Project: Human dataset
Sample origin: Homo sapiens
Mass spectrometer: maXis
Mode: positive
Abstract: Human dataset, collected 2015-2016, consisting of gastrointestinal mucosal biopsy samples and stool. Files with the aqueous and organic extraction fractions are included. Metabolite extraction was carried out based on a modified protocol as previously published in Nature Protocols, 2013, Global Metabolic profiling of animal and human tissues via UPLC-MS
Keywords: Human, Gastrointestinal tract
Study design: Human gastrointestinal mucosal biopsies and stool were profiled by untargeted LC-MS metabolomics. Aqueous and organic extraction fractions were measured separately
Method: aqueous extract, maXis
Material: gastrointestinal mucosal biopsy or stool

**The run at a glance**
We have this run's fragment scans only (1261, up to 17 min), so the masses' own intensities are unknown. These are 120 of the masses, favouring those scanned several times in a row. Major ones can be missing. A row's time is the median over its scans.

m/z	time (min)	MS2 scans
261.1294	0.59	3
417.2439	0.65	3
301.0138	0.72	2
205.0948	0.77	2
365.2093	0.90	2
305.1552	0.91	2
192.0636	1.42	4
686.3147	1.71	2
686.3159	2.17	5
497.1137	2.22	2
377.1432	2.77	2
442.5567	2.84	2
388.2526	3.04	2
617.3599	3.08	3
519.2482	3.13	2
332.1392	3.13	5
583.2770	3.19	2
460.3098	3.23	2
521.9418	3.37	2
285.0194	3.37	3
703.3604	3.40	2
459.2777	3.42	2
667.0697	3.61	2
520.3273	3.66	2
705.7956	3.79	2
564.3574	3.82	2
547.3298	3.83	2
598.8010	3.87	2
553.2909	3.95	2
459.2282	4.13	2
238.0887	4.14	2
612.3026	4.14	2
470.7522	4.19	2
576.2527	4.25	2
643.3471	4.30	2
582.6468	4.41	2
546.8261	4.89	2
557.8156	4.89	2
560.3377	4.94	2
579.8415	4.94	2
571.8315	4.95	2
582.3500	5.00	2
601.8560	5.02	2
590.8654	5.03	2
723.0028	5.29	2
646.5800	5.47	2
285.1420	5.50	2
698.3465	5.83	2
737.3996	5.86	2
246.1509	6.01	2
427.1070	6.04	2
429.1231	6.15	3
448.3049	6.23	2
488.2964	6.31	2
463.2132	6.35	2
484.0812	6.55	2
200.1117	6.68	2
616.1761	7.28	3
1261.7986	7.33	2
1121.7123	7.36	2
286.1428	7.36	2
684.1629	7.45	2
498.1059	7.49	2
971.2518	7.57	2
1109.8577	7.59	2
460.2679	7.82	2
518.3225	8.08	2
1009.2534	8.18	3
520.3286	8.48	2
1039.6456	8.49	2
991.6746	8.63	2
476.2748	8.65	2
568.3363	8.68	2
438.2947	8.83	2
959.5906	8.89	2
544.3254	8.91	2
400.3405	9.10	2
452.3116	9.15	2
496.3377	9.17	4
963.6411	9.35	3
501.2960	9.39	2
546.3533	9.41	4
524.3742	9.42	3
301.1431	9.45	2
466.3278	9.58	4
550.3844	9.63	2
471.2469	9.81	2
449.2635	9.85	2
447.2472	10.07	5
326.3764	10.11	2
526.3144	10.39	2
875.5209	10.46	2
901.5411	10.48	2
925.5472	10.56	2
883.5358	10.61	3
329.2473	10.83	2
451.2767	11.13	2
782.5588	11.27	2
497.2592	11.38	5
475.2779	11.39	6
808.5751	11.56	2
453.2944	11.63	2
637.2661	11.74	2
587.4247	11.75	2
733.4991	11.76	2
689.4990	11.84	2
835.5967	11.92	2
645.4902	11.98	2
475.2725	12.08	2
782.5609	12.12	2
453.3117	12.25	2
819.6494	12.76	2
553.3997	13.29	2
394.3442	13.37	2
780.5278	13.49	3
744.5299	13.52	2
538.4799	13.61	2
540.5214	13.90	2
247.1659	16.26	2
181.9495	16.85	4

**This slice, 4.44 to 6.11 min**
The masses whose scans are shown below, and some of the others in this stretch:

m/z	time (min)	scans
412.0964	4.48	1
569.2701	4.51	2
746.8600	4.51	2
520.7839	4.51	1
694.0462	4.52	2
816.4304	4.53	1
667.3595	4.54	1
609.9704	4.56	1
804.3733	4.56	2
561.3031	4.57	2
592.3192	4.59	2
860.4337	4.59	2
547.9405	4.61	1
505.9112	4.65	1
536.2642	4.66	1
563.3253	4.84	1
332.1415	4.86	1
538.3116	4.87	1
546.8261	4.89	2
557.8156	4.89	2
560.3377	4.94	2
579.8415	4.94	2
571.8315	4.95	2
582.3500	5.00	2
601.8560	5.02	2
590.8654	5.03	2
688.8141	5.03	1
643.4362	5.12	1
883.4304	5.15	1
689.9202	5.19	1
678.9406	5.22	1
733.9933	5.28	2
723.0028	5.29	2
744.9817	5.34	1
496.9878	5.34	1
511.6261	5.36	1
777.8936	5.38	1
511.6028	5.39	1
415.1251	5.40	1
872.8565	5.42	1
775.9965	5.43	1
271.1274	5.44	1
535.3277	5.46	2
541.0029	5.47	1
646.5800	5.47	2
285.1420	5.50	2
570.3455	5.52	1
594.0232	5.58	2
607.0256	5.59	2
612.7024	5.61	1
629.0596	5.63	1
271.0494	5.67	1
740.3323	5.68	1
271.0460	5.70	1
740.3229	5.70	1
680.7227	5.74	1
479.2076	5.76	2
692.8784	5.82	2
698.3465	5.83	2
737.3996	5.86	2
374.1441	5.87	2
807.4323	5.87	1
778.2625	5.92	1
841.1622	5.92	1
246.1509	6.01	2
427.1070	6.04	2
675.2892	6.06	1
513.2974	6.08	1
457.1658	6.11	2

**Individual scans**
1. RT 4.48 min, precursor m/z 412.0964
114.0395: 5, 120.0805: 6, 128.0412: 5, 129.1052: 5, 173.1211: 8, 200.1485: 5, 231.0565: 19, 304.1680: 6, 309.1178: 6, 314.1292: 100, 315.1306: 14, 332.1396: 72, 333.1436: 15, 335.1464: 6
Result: Likely sulfociprofloxacin, O=C(O)c1cn(C2CC2)c2cc(N3CCN(S(=O)(=O)O)CC3)c(F)cc2c1=O (C17H18FN3O6S, [M+H]+). This scan alone may not settle the call.
Ranked candidates for C17H18FN3O6S [M+H]+: sulfociprofloxacin, O=C(O)c1cn(C2CC2)c2cc(N3CCN(S(=O)(=O)O)CC3)c(F)cc2c1=O 71%; none of these 29%
Peak assignments: 332.1396 C17H19FN3O3+ from *N1CCN(c2cc3c(cc2F)c(=O)c(C(=O)O)cn3C2CC2)CC1; 314.1292 C17H17FN3O2+

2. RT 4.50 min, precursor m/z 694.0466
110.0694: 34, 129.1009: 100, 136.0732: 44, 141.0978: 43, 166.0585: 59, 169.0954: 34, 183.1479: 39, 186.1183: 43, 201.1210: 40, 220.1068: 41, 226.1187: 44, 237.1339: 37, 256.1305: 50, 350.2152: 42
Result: Unknown.

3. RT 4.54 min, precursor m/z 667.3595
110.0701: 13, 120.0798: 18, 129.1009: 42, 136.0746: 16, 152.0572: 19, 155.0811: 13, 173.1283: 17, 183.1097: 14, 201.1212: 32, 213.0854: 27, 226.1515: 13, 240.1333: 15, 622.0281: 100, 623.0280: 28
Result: Unassigned.

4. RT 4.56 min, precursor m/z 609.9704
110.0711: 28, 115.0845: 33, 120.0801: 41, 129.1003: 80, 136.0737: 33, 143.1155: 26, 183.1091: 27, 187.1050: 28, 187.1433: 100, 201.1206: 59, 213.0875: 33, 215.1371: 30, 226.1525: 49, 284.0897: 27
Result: By mass alone: 115.0845 C5H11N2O+.

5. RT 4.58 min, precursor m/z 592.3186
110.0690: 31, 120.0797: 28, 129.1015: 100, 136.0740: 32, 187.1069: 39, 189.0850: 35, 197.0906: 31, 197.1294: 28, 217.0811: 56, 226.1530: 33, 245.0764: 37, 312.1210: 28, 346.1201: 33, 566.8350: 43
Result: No confident match or formula.

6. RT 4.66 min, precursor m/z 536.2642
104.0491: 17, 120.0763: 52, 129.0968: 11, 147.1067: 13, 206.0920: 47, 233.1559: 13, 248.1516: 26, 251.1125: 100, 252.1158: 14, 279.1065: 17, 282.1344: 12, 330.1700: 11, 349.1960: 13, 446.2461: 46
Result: Candidate ion formulas, none certain: C26H43NNaO7S+, score 0.10. By mass alone: 104.0491 C7H6N+.

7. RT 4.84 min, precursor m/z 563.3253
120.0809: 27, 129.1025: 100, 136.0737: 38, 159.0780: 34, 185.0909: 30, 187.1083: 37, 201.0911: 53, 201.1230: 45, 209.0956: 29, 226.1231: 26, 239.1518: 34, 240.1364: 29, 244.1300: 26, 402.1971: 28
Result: Unknown.

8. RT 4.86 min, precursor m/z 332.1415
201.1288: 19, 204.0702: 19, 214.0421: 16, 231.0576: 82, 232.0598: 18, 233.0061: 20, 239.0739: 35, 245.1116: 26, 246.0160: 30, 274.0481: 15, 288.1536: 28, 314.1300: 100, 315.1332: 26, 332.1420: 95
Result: Ion C17H19FN3O3+, likely [M+H]+ of C17H18FN3O3; structure open. Class: Quinolines and derivatives.
Peak assignments: 332.1420 C17H19FN3O3+ precursor; 314.1300 C17H17FN3O2+; 231.0576 C12H8FN2O2+

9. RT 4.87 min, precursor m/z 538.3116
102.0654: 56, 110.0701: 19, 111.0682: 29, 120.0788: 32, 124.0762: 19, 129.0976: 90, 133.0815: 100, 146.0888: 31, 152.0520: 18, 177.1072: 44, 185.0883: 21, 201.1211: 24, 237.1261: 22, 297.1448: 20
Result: By mass alone: 124.0762 C7H10NO+.

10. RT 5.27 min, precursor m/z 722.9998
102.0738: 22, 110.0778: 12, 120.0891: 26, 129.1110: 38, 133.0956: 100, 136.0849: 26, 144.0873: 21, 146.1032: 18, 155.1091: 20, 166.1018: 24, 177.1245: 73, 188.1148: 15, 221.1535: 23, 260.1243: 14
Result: Unknown.

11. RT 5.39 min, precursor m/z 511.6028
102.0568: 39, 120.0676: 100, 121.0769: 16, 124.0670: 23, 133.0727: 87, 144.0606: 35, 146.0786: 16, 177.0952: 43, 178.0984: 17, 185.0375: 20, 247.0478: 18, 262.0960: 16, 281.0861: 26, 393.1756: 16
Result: By mass alone: 146.0786 C6H12NO3+.

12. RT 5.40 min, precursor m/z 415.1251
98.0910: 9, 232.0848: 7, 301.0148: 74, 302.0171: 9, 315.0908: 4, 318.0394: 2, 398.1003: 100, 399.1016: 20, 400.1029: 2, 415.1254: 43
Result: Candidate ion formulas, none certain: C22H20N2NaO5+, score 0.72. If right, neutral C22H20N2O5, [M+Na]+. Under C22H20N2NaO5+: assigned ions: 398.1003 C22H17NNaO5+, 315.0908 C14H16N2NaO5+. Neutral losses: NH3 to 398.1003.

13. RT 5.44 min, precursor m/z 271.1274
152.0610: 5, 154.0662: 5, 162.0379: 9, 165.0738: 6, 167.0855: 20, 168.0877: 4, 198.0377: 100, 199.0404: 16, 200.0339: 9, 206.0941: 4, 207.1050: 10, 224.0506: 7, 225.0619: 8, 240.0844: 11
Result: Best ion formula, uncertain: C16H19N2S+.
Peak assignments: 240.0844 C15H14NS+; 198.0377 C12H8NS+; 167.0855 C13H11+; 165.0738 C10H13S+; 162.0379 C9H8NS+; 154.0662 C8H12NS+

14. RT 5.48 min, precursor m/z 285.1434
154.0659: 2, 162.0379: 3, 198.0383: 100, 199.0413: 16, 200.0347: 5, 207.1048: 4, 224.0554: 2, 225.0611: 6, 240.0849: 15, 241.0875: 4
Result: Candidate ion formulas, none certain: C13H21N2O5+, score 0.25; C14H25N2S2+, score 0.09. Neutral losses: C2H7N to 240.0849.

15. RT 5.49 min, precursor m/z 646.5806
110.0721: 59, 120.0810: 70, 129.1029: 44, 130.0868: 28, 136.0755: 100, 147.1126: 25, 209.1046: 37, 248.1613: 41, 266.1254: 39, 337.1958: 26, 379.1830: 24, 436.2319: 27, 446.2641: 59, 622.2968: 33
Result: By mass alone: 130.0868 C6H12NO2+.

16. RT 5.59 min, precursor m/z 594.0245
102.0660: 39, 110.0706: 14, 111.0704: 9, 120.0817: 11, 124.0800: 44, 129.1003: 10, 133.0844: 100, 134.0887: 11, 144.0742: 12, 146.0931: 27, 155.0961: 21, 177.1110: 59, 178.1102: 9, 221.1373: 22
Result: By mass alone: 144.0742 C5H10N3O2+.

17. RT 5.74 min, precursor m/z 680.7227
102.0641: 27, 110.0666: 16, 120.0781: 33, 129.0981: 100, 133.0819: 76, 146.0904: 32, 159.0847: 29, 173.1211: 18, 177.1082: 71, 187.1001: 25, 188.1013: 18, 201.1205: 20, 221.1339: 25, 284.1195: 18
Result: By mass alone: 102.0641 C3H8N3O+.

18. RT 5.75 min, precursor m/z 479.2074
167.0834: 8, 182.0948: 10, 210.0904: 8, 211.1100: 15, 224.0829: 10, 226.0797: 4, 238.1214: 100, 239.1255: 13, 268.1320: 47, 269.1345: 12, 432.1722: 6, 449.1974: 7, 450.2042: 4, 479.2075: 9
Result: Ion C28H32ClN2O3+, likely [M+H]+ of C28H31ClN2O3; structure open.
Peak assignments: 479.2075 C28H32ClN2O3+ precursor; 449.1974 C27H30ClN2O2+; 432.1722 C27H27ClNO2+; 268.1320 C17H18NO2+; 224.0829 C12H15ClNO+; 210.0904 C14H12NO+

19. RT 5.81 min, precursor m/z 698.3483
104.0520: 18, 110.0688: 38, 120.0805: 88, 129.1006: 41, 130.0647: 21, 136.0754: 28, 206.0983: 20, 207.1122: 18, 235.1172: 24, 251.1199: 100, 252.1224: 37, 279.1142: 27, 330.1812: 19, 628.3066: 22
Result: By mass alone: 130.0647 C9H8N+.

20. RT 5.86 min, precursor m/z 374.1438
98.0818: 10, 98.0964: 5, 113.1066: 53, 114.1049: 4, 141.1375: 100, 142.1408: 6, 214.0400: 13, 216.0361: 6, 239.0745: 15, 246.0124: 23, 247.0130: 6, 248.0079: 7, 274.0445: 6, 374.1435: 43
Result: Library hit: prochlorperazine; C20H24ClN3S; [M+H]+; CN1CCN(CCCN2c3ccccc3Sc3ccc(Cl)cc32)CC1.
Peak assignments: 374.1435 C20H25ClN3S+ precursor; 274.0445 C15H13ClNS+ from *CCCN1c2ccccc2Sc2ccc(Cl)cc21; 246.0124 C13H9ClNS+ from *CN1c2ccccc2Sc2ccc(Cl)cc21; 216.0361 C8H11ClN3S+; 141.1375 C8H17N2+ from *CCCN1CCN(C)CC1; 113.1066 C6H13N2+ from *CN1CCN(C)CC1

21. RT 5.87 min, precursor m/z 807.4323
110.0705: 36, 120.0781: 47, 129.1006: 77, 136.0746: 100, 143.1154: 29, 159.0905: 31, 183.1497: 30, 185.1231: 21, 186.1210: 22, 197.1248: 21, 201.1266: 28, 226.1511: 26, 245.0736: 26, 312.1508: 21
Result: Not annotated.

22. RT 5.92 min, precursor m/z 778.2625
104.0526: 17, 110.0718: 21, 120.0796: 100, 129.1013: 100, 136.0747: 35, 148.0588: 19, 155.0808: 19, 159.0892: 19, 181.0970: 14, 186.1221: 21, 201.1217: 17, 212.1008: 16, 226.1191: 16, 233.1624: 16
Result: Unassigned.

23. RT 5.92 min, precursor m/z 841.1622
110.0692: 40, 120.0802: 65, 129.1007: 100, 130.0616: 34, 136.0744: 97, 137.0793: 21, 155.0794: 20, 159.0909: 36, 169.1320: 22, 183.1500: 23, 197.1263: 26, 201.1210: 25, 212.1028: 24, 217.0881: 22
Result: Unknown.

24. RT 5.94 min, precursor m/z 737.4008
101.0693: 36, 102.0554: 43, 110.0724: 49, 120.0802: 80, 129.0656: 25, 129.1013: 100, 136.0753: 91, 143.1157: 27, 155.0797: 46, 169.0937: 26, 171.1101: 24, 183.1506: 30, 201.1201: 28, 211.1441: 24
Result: By mass alone: 102.0554 C4H8NO2+, 101.0693 C4H9N2O+.

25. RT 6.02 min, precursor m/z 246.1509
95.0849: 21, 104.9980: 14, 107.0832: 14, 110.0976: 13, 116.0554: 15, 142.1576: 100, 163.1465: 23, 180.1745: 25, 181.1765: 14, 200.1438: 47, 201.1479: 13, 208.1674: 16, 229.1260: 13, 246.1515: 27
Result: Best ion formula, uncertain: C12H24NO2S+. This scan alone may not settle the call.
Peak assignments: 246.1515 C12H24NO2S+ precursor; 229.1260 C12H21O2S+; 200.1438 C11H22NS+; 180.1745 C12H22N+; 163.1465 C12H19+; 142.1576 C9H20N+; 107.0832 C8H11+; 95.0849 C7H11+

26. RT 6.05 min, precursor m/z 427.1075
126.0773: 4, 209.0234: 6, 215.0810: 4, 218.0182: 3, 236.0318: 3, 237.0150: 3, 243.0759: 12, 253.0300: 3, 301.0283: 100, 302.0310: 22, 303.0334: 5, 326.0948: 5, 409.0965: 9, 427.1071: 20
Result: Candidate ion formulas, none certain: C20H19N4O5S+, score 0.09.

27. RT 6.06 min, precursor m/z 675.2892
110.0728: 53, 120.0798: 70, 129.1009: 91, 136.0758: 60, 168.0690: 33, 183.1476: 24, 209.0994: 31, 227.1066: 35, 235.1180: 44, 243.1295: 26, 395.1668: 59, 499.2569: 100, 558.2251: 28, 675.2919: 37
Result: Neutral losses: C6H8O6 to 499.2569.

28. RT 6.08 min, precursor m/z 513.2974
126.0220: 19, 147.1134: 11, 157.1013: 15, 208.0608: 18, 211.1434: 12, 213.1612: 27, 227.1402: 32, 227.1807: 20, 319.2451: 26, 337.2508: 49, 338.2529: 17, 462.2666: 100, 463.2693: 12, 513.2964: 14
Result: Candidate ion formulas, none certain: C26H45N2O6S+, score 0.20.

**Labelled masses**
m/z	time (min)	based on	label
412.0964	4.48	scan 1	likely sulfociprofloxacin, C17H18FN3O6S [M+H]+
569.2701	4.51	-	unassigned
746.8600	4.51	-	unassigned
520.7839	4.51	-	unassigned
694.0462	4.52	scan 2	unassigned
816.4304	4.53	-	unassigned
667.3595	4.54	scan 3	unassigned
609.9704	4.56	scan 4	unassigned
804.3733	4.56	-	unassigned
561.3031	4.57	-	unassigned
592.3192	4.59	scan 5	unassigned
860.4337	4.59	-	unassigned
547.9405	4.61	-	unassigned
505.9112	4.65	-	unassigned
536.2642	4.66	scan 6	unassigned
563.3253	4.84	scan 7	unassigned
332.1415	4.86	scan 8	probably C17H18FN3O3 [M+H]+
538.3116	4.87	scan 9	unassigned
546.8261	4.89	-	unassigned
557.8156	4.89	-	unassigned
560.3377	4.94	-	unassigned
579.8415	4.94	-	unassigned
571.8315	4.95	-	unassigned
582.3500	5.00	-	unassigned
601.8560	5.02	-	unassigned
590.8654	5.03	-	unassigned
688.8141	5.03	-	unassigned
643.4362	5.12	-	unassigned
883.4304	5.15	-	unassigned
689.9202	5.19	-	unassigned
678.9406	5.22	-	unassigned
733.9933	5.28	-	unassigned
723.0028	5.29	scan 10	unassigned
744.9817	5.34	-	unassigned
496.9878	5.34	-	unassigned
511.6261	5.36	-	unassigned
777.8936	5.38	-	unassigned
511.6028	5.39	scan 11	unassigned
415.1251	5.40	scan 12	unassigned
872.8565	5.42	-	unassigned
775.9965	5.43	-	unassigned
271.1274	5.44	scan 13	tentatively C16H19N2S+
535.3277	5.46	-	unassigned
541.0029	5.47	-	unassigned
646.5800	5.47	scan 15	unassigned
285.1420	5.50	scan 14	unassigned
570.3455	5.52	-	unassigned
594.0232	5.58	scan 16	unassigned
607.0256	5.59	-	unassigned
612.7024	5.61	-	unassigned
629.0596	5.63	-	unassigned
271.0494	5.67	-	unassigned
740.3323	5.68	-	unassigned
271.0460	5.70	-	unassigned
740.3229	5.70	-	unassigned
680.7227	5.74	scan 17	unassigned
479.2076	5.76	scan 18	probably C28H31ClN2O3 [M+H]+
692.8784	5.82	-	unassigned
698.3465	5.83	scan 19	unassigned
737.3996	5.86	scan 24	unassigned
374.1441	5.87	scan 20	putatively prochlorperazine, C20H24ClN3S [M+H]+
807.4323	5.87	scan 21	unassigned
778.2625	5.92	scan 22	unassigned
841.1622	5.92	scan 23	unassigned
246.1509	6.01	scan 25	tentatively C12H24NO2S+
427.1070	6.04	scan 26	unassigned
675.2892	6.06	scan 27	unassigned
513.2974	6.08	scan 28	unassigned
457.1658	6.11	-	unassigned